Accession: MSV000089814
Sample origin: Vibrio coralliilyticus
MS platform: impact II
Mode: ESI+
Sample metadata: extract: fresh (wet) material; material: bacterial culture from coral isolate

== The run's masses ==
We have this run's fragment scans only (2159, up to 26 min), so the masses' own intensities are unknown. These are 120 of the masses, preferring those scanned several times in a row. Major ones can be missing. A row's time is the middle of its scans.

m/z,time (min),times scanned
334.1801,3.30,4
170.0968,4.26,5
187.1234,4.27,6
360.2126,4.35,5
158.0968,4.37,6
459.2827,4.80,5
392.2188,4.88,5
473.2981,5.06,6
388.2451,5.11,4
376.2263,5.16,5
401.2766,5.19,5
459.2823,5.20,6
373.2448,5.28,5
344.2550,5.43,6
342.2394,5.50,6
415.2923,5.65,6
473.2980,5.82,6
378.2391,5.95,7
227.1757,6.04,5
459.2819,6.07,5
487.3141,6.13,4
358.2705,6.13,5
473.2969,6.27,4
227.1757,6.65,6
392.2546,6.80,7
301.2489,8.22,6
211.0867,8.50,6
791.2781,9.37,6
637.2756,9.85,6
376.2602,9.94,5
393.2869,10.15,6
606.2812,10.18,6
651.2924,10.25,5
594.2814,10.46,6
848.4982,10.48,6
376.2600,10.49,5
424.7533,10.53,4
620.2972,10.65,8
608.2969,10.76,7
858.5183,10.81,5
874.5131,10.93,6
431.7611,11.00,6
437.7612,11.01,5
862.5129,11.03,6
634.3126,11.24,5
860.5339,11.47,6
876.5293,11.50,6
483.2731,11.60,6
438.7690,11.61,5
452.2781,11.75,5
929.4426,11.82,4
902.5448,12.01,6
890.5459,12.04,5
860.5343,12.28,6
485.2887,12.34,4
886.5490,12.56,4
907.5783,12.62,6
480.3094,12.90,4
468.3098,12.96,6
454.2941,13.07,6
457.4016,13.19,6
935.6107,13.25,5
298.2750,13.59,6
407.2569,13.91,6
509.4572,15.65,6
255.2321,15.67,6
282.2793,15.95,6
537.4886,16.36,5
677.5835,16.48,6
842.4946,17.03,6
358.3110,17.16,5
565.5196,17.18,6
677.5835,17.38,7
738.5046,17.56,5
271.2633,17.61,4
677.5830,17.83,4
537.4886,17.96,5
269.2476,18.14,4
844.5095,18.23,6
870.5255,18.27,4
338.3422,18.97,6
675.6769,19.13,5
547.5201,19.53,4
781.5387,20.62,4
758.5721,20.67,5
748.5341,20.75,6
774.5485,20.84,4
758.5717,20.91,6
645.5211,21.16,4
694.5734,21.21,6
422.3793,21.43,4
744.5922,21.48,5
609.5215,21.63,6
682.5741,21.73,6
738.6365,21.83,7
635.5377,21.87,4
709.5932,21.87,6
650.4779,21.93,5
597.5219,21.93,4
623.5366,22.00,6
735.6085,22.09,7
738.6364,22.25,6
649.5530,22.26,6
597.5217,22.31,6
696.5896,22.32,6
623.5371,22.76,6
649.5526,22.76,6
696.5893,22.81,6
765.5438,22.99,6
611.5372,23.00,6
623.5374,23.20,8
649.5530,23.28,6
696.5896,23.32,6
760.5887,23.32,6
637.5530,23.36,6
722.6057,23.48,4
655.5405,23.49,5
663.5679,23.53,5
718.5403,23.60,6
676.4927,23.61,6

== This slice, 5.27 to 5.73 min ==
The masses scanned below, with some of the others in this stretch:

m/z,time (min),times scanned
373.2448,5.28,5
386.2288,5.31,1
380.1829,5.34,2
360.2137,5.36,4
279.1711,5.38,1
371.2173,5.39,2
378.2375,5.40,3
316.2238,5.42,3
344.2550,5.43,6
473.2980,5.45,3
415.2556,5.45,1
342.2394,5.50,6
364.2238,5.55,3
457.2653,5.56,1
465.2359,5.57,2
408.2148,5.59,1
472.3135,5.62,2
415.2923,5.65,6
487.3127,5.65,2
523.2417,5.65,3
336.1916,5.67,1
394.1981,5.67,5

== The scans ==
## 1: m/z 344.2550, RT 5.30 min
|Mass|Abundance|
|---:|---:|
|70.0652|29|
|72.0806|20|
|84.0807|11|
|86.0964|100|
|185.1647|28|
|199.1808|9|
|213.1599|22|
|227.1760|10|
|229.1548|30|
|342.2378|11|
Likely formula C17H33N3O4 ([M+H]+, ion C17H34N3O4+).
Fragment ions:
229.1548: C11H21N2O3+
227.1760: C12H23N2O2+
213.1599: C11H21N2O2+
199.1808: C11H23N2O+
185.1647: C10H21N2O+
86.0964: C5H12N+
84.0807: C5H10N+
72.0806: C4H10N+
70.0652: C4H8N+

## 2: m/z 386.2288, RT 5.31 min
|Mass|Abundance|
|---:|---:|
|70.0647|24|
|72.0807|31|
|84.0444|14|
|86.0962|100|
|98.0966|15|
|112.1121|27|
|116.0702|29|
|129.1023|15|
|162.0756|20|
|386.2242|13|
Ion formula probably C18H32N3O6+. The call may need more than this one scan.
Fragment ions:
386.2242: C18H32N3O6+ (precursor)
162.0756: C6H12NO4+
129.1023: C6H13N2O+
116.0702: C5H10NO2+
112.1121: C7H14N+
98.0966: C6H12N+
86.0962: C5H12N+
84.0444: C4H6NO+
72.0807: C4H10N+
70.0647: C4H8N+

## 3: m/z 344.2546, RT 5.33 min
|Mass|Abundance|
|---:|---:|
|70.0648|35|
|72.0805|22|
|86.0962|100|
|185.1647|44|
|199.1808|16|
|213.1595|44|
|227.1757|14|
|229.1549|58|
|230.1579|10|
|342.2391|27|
Likely formula C17H33N3O4 ([M+H]+, ion C17H34N3O4+).
Fragment ions:
229.1549: C11H21N2O3+
227.1757: C12H23N2O2+
213.1595: C11H21N2O2+
199.1808: C11H23N2O+
185.1647: C10H21N2O+
86.0962: C5H12N+
72.0805: C4H10N+
70.0648: C4H8N+

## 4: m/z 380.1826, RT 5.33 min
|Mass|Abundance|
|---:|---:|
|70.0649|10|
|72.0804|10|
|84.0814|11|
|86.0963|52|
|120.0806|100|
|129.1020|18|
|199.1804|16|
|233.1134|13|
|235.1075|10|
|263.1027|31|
Tentatively Phe-Asp-Val, CC(C)C(NC(=O)C(CC(=O)O)NC(=O)C(N)Cc1ccccc1)C(=O)O or a related isomer (C18H25N3O6, [M+H]+). Likely class: Carboxylic acids and derivatives.
Fragment ions:
263.1027: C13H15N2O4+
235.1075: C12H15N2O3+
233.1134: C9H17N2O5+
129.1020: C6H13N2O+
120.0806: C8H10N+
86.0963: C5H12N+
84.0814: C5H10N+
72.0804: C4H10N+
70.0649: C4H8N+

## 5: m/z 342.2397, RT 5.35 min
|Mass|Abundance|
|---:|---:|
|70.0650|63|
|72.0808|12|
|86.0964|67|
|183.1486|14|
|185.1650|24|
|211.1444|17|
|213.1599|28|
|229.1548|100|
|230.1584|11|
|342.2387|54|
Level 3: C17H31N3O4 | [M+H]+ | diprotin A or isomer | CCC(C)C(N)C(=O)N1CCCC1C(=O)NC(C(=O)O)C(C)CC. Class: Organic acids and derivatives > Carboxylic acids and derivatives.
Fragment ions:
342.2387: C17H32N3O4+ (precursor)
229.1548: C11H21N2O3+
211.1444: C11H19N2O2+
183.1486: C10H19N2O+
86.0964: C5H12N+
72.0808: C4H10N+
70.0650: C4H8N+

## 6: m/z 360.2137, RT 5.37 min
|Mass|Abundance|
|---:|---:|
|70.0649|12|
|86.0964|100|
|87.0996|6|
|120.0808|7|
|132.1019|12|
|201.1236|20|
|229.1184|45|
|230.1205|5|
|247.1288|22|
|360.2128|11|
Likely formula C16H29N3O6 ([M+H]+, ion C16H30N3O6+).
Ranked candidates for C16H29N3O6 [M+H]+:
Ile-Asp-Ile, CCC(C)C(N)C(=O)NC(CC(=O)O)C(=O)NC(C(=O)O)C(C)CC 0.13
Leu-Asp-Ile, CCC(C)C(NC(=O)C(CC(=O)O)NC(=O)C(N)CC(C)C)C(=O)O 0.08
Ile-Asp-Leu, CCC(C)C(N)C(=O)NC(CC(=O)O)C(=O)NC(CC(C)C)C(=O)O 0.06
Leu-Asp-Leu, CC(C)CC(N)C(=O)NC(CC(=O)O)C(=O)NC(CC(C)C)C(=O)O 0.06
not listed 0.67
Fragment ions:
360.2128: C16H30N3O6+ (precursor)
247.1288: C10H19N2O5+
229.1184: C10H17N2O4+
201.1236: C9H17N2O3+
132.1019: C6H14NO2+
120.0808: C8H10N+
86.0964: C5H12N+
70.0649: C4H8N+

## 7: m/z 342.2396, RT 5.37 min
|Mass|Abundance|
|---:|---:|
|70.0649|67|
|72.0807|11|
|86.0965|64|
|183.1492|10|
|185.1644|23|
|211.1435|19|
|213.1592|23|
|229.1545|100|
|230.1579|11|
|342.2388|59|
[M+H]+, C17H31N3O4, CCC(C)C(N)C(=O)N1CCCC1C(=O)NC(C(=O)O)C(C)CC, diprotin A [level 2] No standard was run, so an isomer is possible. (Organic acids and derivatives / Carboxylic acids and derivatives).
Fragment ions:
342.2388: C17H32N3O4+ (precursor)
229.1545: C11H21N2O3+
211.1435: C11H19N2O2+
183.1492: C10H19N2O+
86.0965: C5H12N+
72.0807: C4H10N+
70.0649: C4H8N+

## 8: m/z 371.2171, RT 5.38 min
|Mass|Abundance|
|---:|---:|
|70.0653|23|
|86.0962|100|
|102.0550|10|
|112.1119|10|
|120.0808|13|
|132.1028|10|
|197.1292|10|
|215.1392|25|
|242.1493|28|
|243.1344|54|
Ion formula probably C18H31N2O6+. Another ion of the same compound would help confirm this.
Fragment ions:
243.1344: C11H19N2O4+
215.1392: C10H19N2O3+
197.1292: C10H17N2O2+
132.1028: C6H14NO2+
120.0808: C8H10N+
112.1119: C7H14N+
102.0550: C4H8NO2+
86.0962: C5H12N+
70.0653: C4H8N+

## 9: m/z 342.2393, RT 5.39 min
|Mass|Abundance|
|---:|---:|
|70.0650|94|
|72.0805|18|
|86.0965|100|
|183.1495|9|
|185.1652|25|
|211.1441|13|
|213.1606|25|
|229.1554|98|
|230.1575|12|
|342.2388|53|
Formula C17H31N3O4, ion [M+H]+. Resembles diprotin A (C1CCN(C(=O)C(N)C(C)CC)C1C(=O)NC(C(=O)O)C(C)CC) but not peak for peak; possibly an isomer. Compound class: Organic acids and derivatives / Carboxylic acids and derivatives.
Fragment ions:
342.2388: C17H32N3O4+ (precursor)
229.1554: C11H21N2O3+
211.1441: C11H19N2O2+
183.1495: C10H19N2O+
86.0965: C5H12N+
72.0805: C4H10N+
70.0650: C4H8N+

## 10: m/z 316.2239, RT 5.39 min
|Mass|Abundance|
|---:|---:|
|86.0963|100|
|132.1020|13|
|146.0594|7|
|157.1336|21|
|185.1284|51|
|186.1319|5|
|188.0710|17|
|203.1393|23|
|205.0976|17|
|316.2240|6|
Tentatively Ala-Leu-Ile, CCC(C)C(NC(=O)C(CC(C)C)NC(=O)C(C)N)C(=O)O or a related isomer (C15H29N3O4, [M+H]+).
Fragment ions:
316.2240: C15H30N3O4+ (precursor)
203.1393: C9H19N2O3+
185.1284: C9H17N2O2+
157.1336: C8H17N2O+
146.0594: C9H8NO+
132.1020: C6H14NO2+
86.0963: C5H12N+

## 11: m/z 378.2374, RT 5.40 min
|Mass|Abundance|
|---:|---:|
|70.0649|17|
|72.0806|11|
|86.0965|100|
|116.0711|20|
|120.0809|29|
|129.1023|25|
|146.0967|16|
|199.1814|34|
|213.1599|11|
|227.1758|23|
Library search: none. Formula: undetermined. Small ions: 146.0967 C10H12N+, 120.0809 C8H10N+, 116.0711 C5H10NO2+, 86.0965 C5H12N+, 72.0806 C4H10N+, 70.0649 C4H8N+. Possible markers: 120.0809 (phenylalanine immonium), 86.0965 (leucine or isoleucine immonium), 70.0649 (proline immonium).

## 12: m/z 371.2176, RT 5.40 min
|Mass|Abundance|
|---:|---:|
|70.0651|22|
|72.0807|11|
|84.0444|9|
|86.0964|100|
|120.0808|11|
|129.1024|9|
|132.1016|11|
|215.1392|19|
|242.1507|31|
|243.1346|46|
Ion formula C18H31N2O6+; adduct and structure open. Another ion of the same compound would help confirm this.
Fragment ions:
243.1346: C11H19N2O4+
215.1392: C10H19N2O3+
132.1016: C6H14NO2+
129.1024: C6H13N2O+
120.0808: C8H10N+
86.0964: C5H12N+
84.0444: C4H6NO+
72.0807: C4H10N+
70.0651: C4H8N+

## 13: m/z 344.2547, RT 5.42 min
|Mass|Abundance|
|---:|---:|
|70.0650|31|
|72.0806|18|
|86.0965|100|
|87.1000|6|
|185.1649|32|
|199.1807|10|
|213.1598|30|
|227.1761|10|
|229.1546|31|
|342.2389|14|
Likely formula C17H33N3O4 ([M+H]+, ion C17H34N3O4+).
Fragment ions:
229.1546: C11H21N2O3+
227.1761: C12H23N2O2+
213.1598: C11H21N2O2+
199.1807: C11H23N2O+
185.1649: C10H21N2O+
86.0965: C5H12N+
72.0806: C4H10N+
70.0650: C4H8N+

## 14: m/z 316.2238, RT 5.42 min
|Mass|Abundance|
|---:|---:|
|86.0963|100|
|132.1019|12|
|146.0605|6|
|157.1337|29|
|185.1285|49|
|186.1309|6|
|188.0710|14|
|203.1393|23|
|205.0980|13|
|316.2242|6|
Likely formula C15H29N3O4 ([M+H]+, ion C15H30N3O4+).
Ranked candidates for C15H29N3O4 [M+H]+:
Leu-Ala-Leu, CC(C)CC(N)C(=O)NC(C)C(=O)NC(CC(C)C)C(=O)O 0.13
not listed 0.87
Fragment ions:
316.2242: C15H30N3O4+ (precursor)
203.1393: C9H19N2O3+
185.1285: C9H17N2O2+
157.1337: C8H17N2O+
146.0605: C9H8NO+
132.1019: C6H14NO2+
86.0963: C5H12N+

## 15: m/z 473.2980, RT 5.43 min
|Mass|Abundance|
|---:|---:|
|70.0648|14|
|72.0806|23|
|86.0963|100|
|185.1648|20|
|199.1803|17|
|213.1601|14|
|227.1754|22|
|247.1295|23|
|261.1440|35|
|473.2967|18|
Likely formula C22H40N4O7 ([M+H]+, ion C22H41N4O7+).
Fragment ions:
473.2967: C22H41N4O7+ (precursor)
261.1440: C11H21N2O5+
247.1295: C10H19N2O5+
227.1754: C12H23N2O2+
213.1601: C11H21N2O2+
199.1803: C11H23N2O+
185.1648: C10H21N2O+
86.0963: C5H12N+
72.0806: C4H10N+
70.0648: C4H8N+

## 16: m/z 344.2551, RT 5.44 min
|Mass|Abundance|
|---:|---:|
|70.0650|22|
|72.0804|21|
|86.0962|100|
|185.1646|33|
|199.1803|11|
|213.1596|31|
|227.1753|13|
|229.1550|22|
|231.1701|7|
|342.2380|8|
Likely formula C17H33N3O4 ([M+H]+, ion C17H34N3O4+). Likely class: Polypeptides.
Ranked candidates for C17H33N3O4 [M+H]+:
Val-Ile-Ile, CCC(C)C(NC(=O)C(NC(=O)C(N)C(C)C)C(C)CC)C(=O)O 0.06
Val-Ile-Leu, CCC(C)C(NC(=O)C(N)C(C)C)C(=O)NC(CC(C)C)C(=O)O 0.04
Val-Leu-Ile, CCC(C)C(NC(=O)C(CC(C)C)NC(=O)C(N)C(C)C)C(=O)O 0.03
not listed 0.87
Fragment ions:
231.1701: C11H23N2O3+
229.1550: C11H21N2O3+
227.1753: C12H23N2O2+
213.1596: C11H21N2O2+
199.1803: C11H23N2O+
185.1646: C10H21N2O+
86.0962: C5H12N+
72.0804: C4H10N+
70.0650: C4H8N+

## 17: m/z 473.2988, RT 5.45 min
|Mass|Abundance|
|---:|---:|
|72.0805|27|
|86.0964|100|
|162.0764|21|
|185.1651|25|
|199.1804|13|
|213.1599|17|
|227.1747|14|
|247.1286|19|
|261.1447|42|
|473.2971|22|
Likely formula C22H40N4O7 ([M+H]+, ion C22H41N4O7+).
Fragment ions:
473.2971: C22H41N4O7+ (precursor)
261.1447: C11H21N2O5+
247.1286: C10H19N2O5+
227.1747: C12H23N2O2+
213.1599: C11H21N2O2+
199.1804: C11H23N2O+
185.1651: C10H21N2O+
162.0764: C6H12NO4+
86.0964: C5H12N+
72.0805: C4H10N+

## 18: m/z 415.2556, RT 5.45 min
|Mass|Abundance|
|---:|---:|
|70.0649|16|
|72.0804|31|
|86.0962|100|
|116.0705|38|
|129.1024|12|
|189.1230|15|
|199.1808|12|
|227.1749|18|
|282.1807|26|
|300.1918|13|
Likely formula C19H34N4O6 ([M+H]+, ion C19H35N4O6+).
Fragment ions:
300.1918: C14H26N3O4+
282.1807: C14H24N3O3+
227.1749: C12H23N2O2+
199.1808: C11H23N2O+
189.1230: C8H17N2O3+
129.1024: C6H13N2O+
116.0705: C5H10NO2+
86.0962: C5H12N+
72.0804: C4H10N+
70.0649: C4H8N+

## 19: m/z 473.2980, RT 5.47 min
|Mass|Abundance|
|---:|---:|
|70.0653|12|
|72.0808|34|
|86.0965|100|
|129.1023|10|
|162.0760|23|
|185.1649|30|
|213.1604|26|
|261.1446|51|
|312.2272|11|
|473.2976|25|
Likely formula C22H40N4O7 ([M+H]+, ion C22H41N4O7+).
Fragment ions:
473.2976: C22H41N4O7+ (precursor)
312.2272: C16H30N3O3+
261.1446: C11H21N2O5+
213.1604: C11H21N2O2+
185.1649: C10H21N2O+
162.0760: C6H12NO4+
129.1023: C6H13N2O+
86.0965: C5H12N+
72.0808: C4H10N+
70.0653: C4H8N+

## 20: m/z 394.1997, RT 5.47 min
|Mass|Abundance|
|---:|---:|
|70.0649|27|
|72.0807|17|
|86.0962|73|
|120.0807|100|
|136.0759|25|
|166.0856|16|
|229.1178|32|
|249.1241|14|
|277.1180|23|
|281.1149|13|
C19H27N3O6, [M+H]+: Glu-Val-Phe or an isomer (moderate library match). CC(C)C(NC(=O)C(N)CCC(=O)O)C(=O)NC(Cc1ccccc1)C(=O)O. Belongs to Organic Polymers / Polypeptides.
Fragment ions:
229.1178: C10H17N2O4+
166.0856: C9H12NO2+
136.0759: C8H10NO+
120.0807: C8H10N+
86.0962: C5H12N+
72.0807: C4H10N+
70.0649: C4H8N+

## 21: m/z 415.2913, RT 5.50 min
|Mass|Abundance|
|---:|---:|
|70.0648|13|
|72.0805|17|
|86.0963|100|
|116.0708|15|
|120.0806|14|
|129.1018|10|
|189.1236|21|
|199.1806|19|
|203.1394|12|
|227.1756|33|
Likely formula C20H38N4O5 ([M+H]+, ion C20H39N4O5+).
Fragment ions:
227.1756: C12H23N2O2+
203.1394: C9H19N2O3+
199.1806: C11H23N2O+
189.1236: C8H17N2O3+
129.1018: C6H13N2O+
120.0806: C8H10N+
116.0708: C5H10NO2+
86.0963: C5H12N+
72.0805: C4H10N+
70.0648: C4H8N+

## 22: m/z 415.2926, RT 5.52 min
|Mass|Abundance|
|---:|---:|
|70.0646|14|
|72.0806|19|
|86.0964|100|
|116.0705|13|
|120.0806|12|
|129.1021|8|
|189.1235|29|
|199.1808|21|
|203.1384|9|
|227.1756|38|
Likely formula C20H38N4O5 ([M+H]+, ion C20H39N4O5+).
Fragment ions:
227.1756: C12H23N2O2+
203.1384: C9H19N2O3+
199.1808: C11H23N2O+
189.1235: C8H17N2O3+
129.1021: C6H13N2O+
120.0806: C8H10N+
116.0705: C5H10NO2+
86.0964: C5H12N+
72.0806: C4H10N+
70.0646: C4H8N+

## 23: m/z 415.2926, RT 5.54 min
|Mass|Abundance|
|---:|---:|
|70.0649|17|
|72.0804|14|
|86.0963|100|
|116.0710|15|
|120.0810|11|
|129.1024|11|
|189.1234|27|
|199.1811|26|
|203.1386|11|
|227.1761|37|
Likely formula C20H38N4O5 ([M+H]+, ion C20H39N4O5+).
Fragment ions:
227.1761: C12H23N2O2+
203.1386: C9H19N2O3+
199.1811: C11H23N2O+
189.1234: C8H17N2O3+
129.1024: C6H13N2O+
120.0810: C8H10N+
116.0710: C5H10NO2+
86.0963: C5H12N+
72.0804: C4H10N+
70.0649: C4H8N+

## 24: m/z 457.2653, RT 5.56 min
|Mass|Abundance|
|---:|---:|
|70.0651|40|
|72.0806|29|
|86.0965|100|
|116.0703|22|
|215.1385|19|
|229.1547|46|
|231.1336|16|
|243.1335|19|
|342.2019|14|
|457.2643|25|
Likely formula C21H36N4O7 ([M+H]+, ion C21H37N4O7+).
Fragment ions:
457.2643: C21H37N4O7+ (precursor)
342.2019: C16H28N3O5+
243.1335: C11H19N2O4+
231.1336: C10H19N2O4+
229.1547: C11H21N2O3+
215.1385: C10H19N2O3+
116.0703: C5H10NO2+
86.0965: C5H12N+
72.0806: C4H10N+
70.0651: C4H8N+

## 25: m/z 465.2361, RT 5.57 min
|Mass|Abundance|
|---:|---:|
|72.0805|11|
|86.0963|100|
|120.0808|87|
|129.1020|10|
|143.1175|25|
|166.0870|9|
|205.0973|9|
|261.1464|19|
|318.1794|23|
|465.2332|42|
Likely formula C22H32N4O7 ([M+H]+, ion C22H33N4O7+). Likely class: Polypeptides.
Fragment ions:
465.2332: C22H33N4O7+ (precursor)
318.1794: C17H24N3O3+
261.1464: C14H19N3O2+•
205.0973: C11H13N2O2+
166.0870: C9H12NO2+
143.1175: C7H15N2O+
129.1020: C6H13N2O+
120.0808: C8H10N+
86.0963: C5H12N+
72.0805: C4H10N+

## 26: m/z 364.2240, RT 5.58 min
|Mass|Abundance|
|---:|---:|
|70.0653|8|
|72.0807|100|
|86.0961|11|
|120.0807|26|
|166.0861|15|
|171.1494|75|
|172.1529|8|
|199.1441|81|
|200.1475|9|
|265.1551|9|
This mass peaks at the same time as that of scan 7, and together they fit one molecule, C17H31N3O4, as [M+H]+ there and [M+Na]+ here. Without that clue: [M+H]+ of C19H29N3O4; probably Val-Val-Phe, CC(C)C(N)C(=O)NC(C(=O)NC(Cc1ccccc1)C(=O)O)C(C)C or a near isomer. Likely class: Polypeptides.
Fragment ions:
265.1551: C14H21N2O3+ (C5H9NO lost)
199.1441: C10H19N2O2+
171.1494: C9H19N2O+
166.0861: C9H12NO2+
120.0807: C8H10N+
86.0961: C5H12N+
72.0807: C4H10N+
70.0653: C4H8N+

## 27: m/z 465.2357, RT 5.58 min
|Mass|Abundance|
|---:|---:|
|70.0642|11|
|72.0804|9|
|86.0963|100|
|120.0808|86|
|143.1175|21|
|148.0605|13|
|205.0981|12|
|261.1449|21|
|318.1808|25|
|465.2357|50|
Likely formula C22H32N4O7 ([M+H]+, ion C22H33N4O7+). Likely class: Polypeptides.
Ranked candidates for C22H32N4O7 [M+H]+:
CC(C)CC(NC(=O)C(Cc1ccccc1)NC(=O)CN)C(=O)NC(CCC(=O)O)C(=O)O (in silico) 0.13
not listed 0.87
Fragment ions:
465.2357: C22H33N4O7+ (precursor)
318.1808: C17H24N3O3+
261.1449: C11H21N2O5+
205.0981: C11H13N2O2+
148.0605: C5H10NO4+
143.1175: C7H15N2O+
120.0808: C8H10N+
86.0963: C5H12N+
72.0804: C4H10N+
70.0642: C4H8N+

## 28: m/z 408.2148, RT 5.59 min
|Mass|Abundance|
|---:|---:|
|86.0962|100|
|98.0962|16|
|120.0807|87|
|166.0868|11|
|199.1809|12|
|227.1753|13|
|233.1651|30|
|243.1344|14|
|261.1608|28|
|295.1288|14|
Likely formula C20H29N3O6 ([M+H]+, ion C20H30N3O6+). Likely class: Polypeptides.
Ranked candidates for C20H29N3O6 [M+H]+:
Leu-Phe-Glu, CC(C)CC(N)C(=O)NC(Cc1ccccc1)C(=O)NC(CCC(=O)O)C(=O)O 0.28
Ile-Phe-Glu, CCC(C)C(N)C(=O)NC(Cc1ccccc1)C(=O)NC(CCC(=O)O)C(=O)O 0.17
not listed 0.55
Fragment ions:
295.1288: C14H19N2O5+
261.1608: C15H21N2O2+
243.1344: C11H19N2O4+
233.1651: C14H21N2O+
227.1753: C12H23N2O2+
199.1809: C11H23N2O+
166.0868: C9H12NO2+
120.0807: C8H10N+
98.0962: C6H12N+
86.0962: C5H12N+

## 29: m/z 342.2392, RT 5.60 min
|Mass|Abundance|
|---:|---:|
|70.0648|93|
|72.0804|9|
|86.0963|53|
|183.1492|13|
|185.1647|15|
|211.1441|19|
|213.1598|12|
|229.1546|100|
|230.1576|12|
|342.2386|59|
Putatively diprotin A (C17H31N3O4, [M+H]+): CCC(C)C(N)C(=O)N1CCCC1C(=O)NC(C(=O)O)C(C)CC No standard was run, so an isomer is possible. Compound class: Carboxylic acids and derivatives.
Fragment ions:
342.2386: C17H32N3O4+ (precursor)
229.1546: C11H21N2O3+
211.1441: C11H19N2O2+
183.1492: C10H19N2O+
86.0963: C5H12N+
72.0804: C4H10N+
70.0648: C4H8N+

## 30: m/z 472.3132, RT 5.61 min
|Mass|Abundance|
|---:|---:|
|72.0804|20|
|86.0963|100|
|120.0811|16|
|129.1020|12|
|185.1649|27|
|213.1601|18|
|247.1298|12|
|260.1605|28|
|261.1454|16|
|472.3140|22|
Likely formula C22H41N5O6 ([M+H]+, ion C22H42N5O6+).
Fragment ions:
472.3140: C22H42N5O6+ (precursor)
261.1454: C11H21N2O5+
260.1605: C11H22N3O4+
247.1298: C10H19N2O5+
213.1601: C11H21N2O2+
185.1649: C10H21N2O+
129.1020: C6H13N2O+
120.0811: C8H10N+
86.0963: C5H12N+
72.0804: C4H10N+

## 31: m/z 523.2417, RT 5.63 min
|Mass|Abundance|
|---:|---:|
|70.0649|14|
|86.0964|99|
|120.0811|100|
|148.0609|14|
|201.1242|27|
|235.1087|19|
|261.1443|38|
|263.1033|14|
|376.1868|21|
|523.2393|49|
Likely formula C24H34N4O9 ([M+H]+, ion C24H35N4O9+). Likely class: Polypeptides.
Ranked candidates for C24H34N4O9 [M+H]+:
CC(C)CC(NC(=O)C(CC(=O)O)NC(=O)C(N)Cc1ccccc1)C(=O)NC(CCC(=O)O)C(=O)O (in silico) 0.16
not listed 0.84
Fragment ions:
523.2393: C24H35N4O9+ (precursor)
376.1868: C19H26N3O5+
263.1033: C13H15N2O4+
261.1443: C11H21N2O5+
235.1087: C12H15N2O3+
201.1242: C9H17N2O3+
148.0609: C5H10NO4+
120.0811: C8H10N+
86.0964: C5H12N+
70.0649: C4H8N+

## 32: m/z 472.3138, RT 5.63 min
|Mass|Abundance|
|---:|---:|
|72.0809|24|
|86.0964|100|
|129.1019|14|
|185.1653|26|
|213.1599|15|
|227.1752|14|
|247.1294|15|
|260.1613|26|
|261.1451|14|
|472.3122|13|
Likely formula C22H41N5O6 ([M+H]+, ion C22H42N5O6+).
Fragment ions:
472.3122: C22H42N5O6+ (precursor)
261.1451: C11H21N2O5+
260.1613: C11H22N3O4+
247.1294: C10H19N2O5+
227.1752: C12H23N2O2+
213.1599: C11H21N2O2+
185.1653: C10H21N2O+
129.1019: C6H13N2O+
86.0964: C5H12N+
72.0809: C4H10N+

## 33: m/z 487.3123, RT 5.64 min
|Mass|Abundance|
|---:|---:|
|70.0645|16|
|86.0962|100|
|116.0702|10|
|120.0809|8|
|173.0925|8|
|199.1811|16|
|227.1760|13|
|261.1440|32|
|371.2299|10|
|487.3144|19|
Ion formula probably C23H43N4O7+. The call may need more than this one scan.
Fragment ions:
487.3144: C23H43N4O7+ (precursor)
261.1440: C11H21N2O5+
227.1760: C12H23N2O2+
199.1811: C11H23N2O+
173.0925: C7H13N2O3+
120.0809: C8H10N+
116.0702: C5H10NO2+
86.0962: C5H12N+
70.0645: C4H8N+

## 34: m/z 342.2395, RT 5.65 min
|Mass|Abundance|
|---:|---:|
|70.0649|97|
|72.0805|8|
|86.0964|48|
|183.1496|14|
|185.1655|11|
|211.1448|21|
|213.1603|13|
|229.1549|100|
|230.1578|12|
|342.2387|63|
Neutral formula C17H31N3O4 ([M+H]+); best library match diprotin A, SMILES OC(=O)C(NC(=O)C1CCCN1C(=O)C(N)C(C)CC)C(C)CC. Stereochemistry is not determined. (Organic acids and derivatives > Carboxylic acids and derivatives).
Fragment ions:
342.2387: C17H32N3O4+ (precursor)
229.1549: C11H21N2O3+
211.1448: C11H19N2O2+
183.1496: C10H19N2O+
86.0964: C5H12N+
72.0805: C4H10N+
70.0649: C4H8N+

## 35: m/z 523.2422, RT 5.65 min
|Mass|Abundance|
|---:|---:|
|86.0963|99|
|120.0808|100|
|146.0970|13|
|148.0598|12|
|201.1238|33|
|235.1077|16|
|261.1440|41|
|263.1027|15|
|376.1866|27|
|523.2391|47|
Likely formula C24H34N4O9 ([M+H]+, ion C24H35N4O9+). Likely class: Polypeptides.
Ranked candidates for C24H34N4O9 [M+H]+:
CC(C)CC(NC(=O)C(CC(=O)O)NC(=O)C(N)Cc1ccccc1)C(=O)NC(CCC(=O)O)C(=O)O (in silico) 0.16
not listed 0.84
Fragment ions:
523.2391: C24H35N4O9+ (precursor)
376.1866: C19H26N3O5+
263.1027: C13H15N2O4+
261.1440: C11H21N2O5+
235.1077: C12H15N2O3+
201.1238: C9H17N2O3+
148.0598: C5H10NO4+
146.0970: C10H12N+
120.0808: C8H10N+
86.0963: C5H12N+

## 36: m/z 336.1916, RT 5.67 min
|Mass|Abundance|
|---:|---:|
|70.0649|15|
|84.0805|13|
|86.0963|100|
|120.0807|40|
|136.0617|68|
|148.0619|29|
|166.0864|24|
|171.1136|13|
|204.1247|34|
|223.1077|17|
Likely formula C17H25N3O4 ([M+H]+, ion C17H26N3O4+). Likely class: Polypeptides.
Ranked candidates for C17H25N3O4 [M+H]+:
Gly-Leu-Phe, CC(C)CC(NC(=O)CN)C(=O)NC(Cc1ccccc1)C(=O)O 0.13
Ile-Gly-Phe, CCC(C)C(N)C(=O)NCC(=O)NC(Cc1ccccc1)C(=O)O 0.09
Leu-Gly-Phe, CC(C)CC(N)C(=O)NCC(=O)NC(Cc1ccccc1)C(=O)O 0.08
not listed 0.70
Fragment ions:
223.1077: C11H15N2O3+
204.1247: C12H16N2O+•
171.1136: C8H15N2O2+
166.0864: C9H12NO2+
120.0807: C8H10N+
86.0963: C5H12N+
84.0805: C5H10N+
70.0649: C4H8N+

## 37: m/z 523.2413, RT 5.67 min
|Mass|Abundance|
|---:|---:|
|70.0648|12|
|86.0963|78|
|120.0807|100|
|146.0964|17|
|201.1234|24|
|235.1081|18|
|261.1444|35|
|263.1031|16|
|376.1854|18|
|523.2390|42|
Likely formula C24H34N4O9 ([M+H]+, ion C24H35N4O9+). Likely class: Polypeptides.
Ranked candidates for C24H34N4O9 [M+H]+:
CC(C)CC(NC(=O)C(CC(=O)O)NC(=O)C(N)Cc1ccccc1)C(=O)NC(CCC(=O)O)C(=O)O (in silico) 0.16
not listed 0.84
Fragment ions:
523.2390: C24H35N4O9+ (precursor)
376.1854: C19H26N3O5+
263.1031: C13H15N2O4+
261.1444: C11H21N2O5+
235.1081: C12H15N2O3+
201.1234: C9H17N2O3+
146.0964: C10H12N+
120.0807: C8H10N+
86.0963: C5H12N+
70.0648: C4H8N+

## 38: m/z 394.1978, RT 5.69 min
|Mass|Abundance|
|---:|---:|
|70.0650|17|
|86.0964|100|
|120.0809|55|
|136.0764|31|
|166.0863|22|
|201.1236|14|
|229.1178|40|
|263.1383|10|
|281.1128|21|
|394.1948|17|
Likely formula C19H27N3O6 ([M+H]+, ion C19H28N3O6+).
Ranked candidates for C19H27N3O6 [M+H]+:
Ile-Asp-Phe, CCC(C)C(N)C(=O)NC(CC(=O)O)C(=O)NC(Cc1ccccc1)C(=O)O 0.20
Leu-Asp-Phe, CC(C)CC(N)C(=O)NC(CC(=O)O)C(=O)NC(Cc1ccccc1)C(=O)O 0.11
not listed 0.69
Fragment ions:
394.1948: C19H28N3O6+ (precursor)
281.1128: C13H17N2O5+
263.1383: C14H19N2O3+
229.1178: C10H17N2O4+
201.1236: C9H17N2O3+
166.0863: C9H12NO2+
136.0764: C8H10NO+
120.0809: C8H10N+
86.0964: C5H12N+
70.0650: C4H8N+

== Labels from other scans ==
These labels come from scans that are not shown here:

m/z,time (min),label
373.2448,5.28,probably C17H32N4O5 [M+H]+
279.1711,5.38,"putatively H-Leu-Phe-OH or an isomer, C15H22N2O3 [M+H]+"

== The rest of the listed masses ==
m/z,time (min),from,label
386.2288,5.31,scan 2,tentatively C18H32N3O6+
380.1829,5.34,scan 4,"tentatively Phe-Asp-Val or an isomer, C18H25N3O6 [M+H]+"
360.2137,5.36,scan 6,probably C16H29N3O6 [M+H]+
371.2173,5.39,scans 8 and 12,tentatively C18H31N2O6+
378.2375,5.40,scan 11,unlabelled
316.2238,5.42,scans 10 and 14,"tentatively Ala-Leu-Ile or an isomer, C15H29N3O4 [M+H]+"
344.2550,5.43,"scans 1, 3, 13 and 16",probably C17H33N3O4 [M+H]+
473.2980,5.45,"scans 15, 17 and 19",probably C22H40N4O7 [M+H]+
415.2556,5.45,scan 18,probably C19H34N4O6 [M+H]+
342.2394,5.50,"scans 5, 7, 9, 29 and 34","putatively diprotin A or an isomer, C17H31N3O4 [M+H]+"
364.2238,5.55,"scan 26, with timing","likely Val-Val-Phe or an isomer, C19H29N3O4 [M+H]+, though it may just be [M+Na]+ of the molecule that gives 342.2394 (putatively diprotin A or an isomer)"
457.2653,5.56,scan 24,probably C21H36N4O7 [M+H]+
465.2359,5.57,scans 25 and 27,probably C22H32N4O7 [M+H]+
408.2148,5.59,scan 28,probably C20H29N3O6 [M+H]+
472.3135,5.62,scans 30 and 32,probably C22H41N5O6 [M+H]+
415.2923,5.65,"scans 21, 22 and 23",probably C20H38N4O5 [M+H]+
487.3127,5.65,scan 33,tentatively C23H43N4O7+
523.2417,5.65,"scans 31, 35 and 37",probably C24H34N4O9 [M+H]+
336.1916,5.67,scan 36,probably C17H25N3O4 [M+H]+
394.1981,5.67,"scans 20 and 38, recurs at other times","tentatively Glu-Val-Phe or an isomer, C19H27N3O6 [M+H]+ (perhaps background, or a peak's tail)"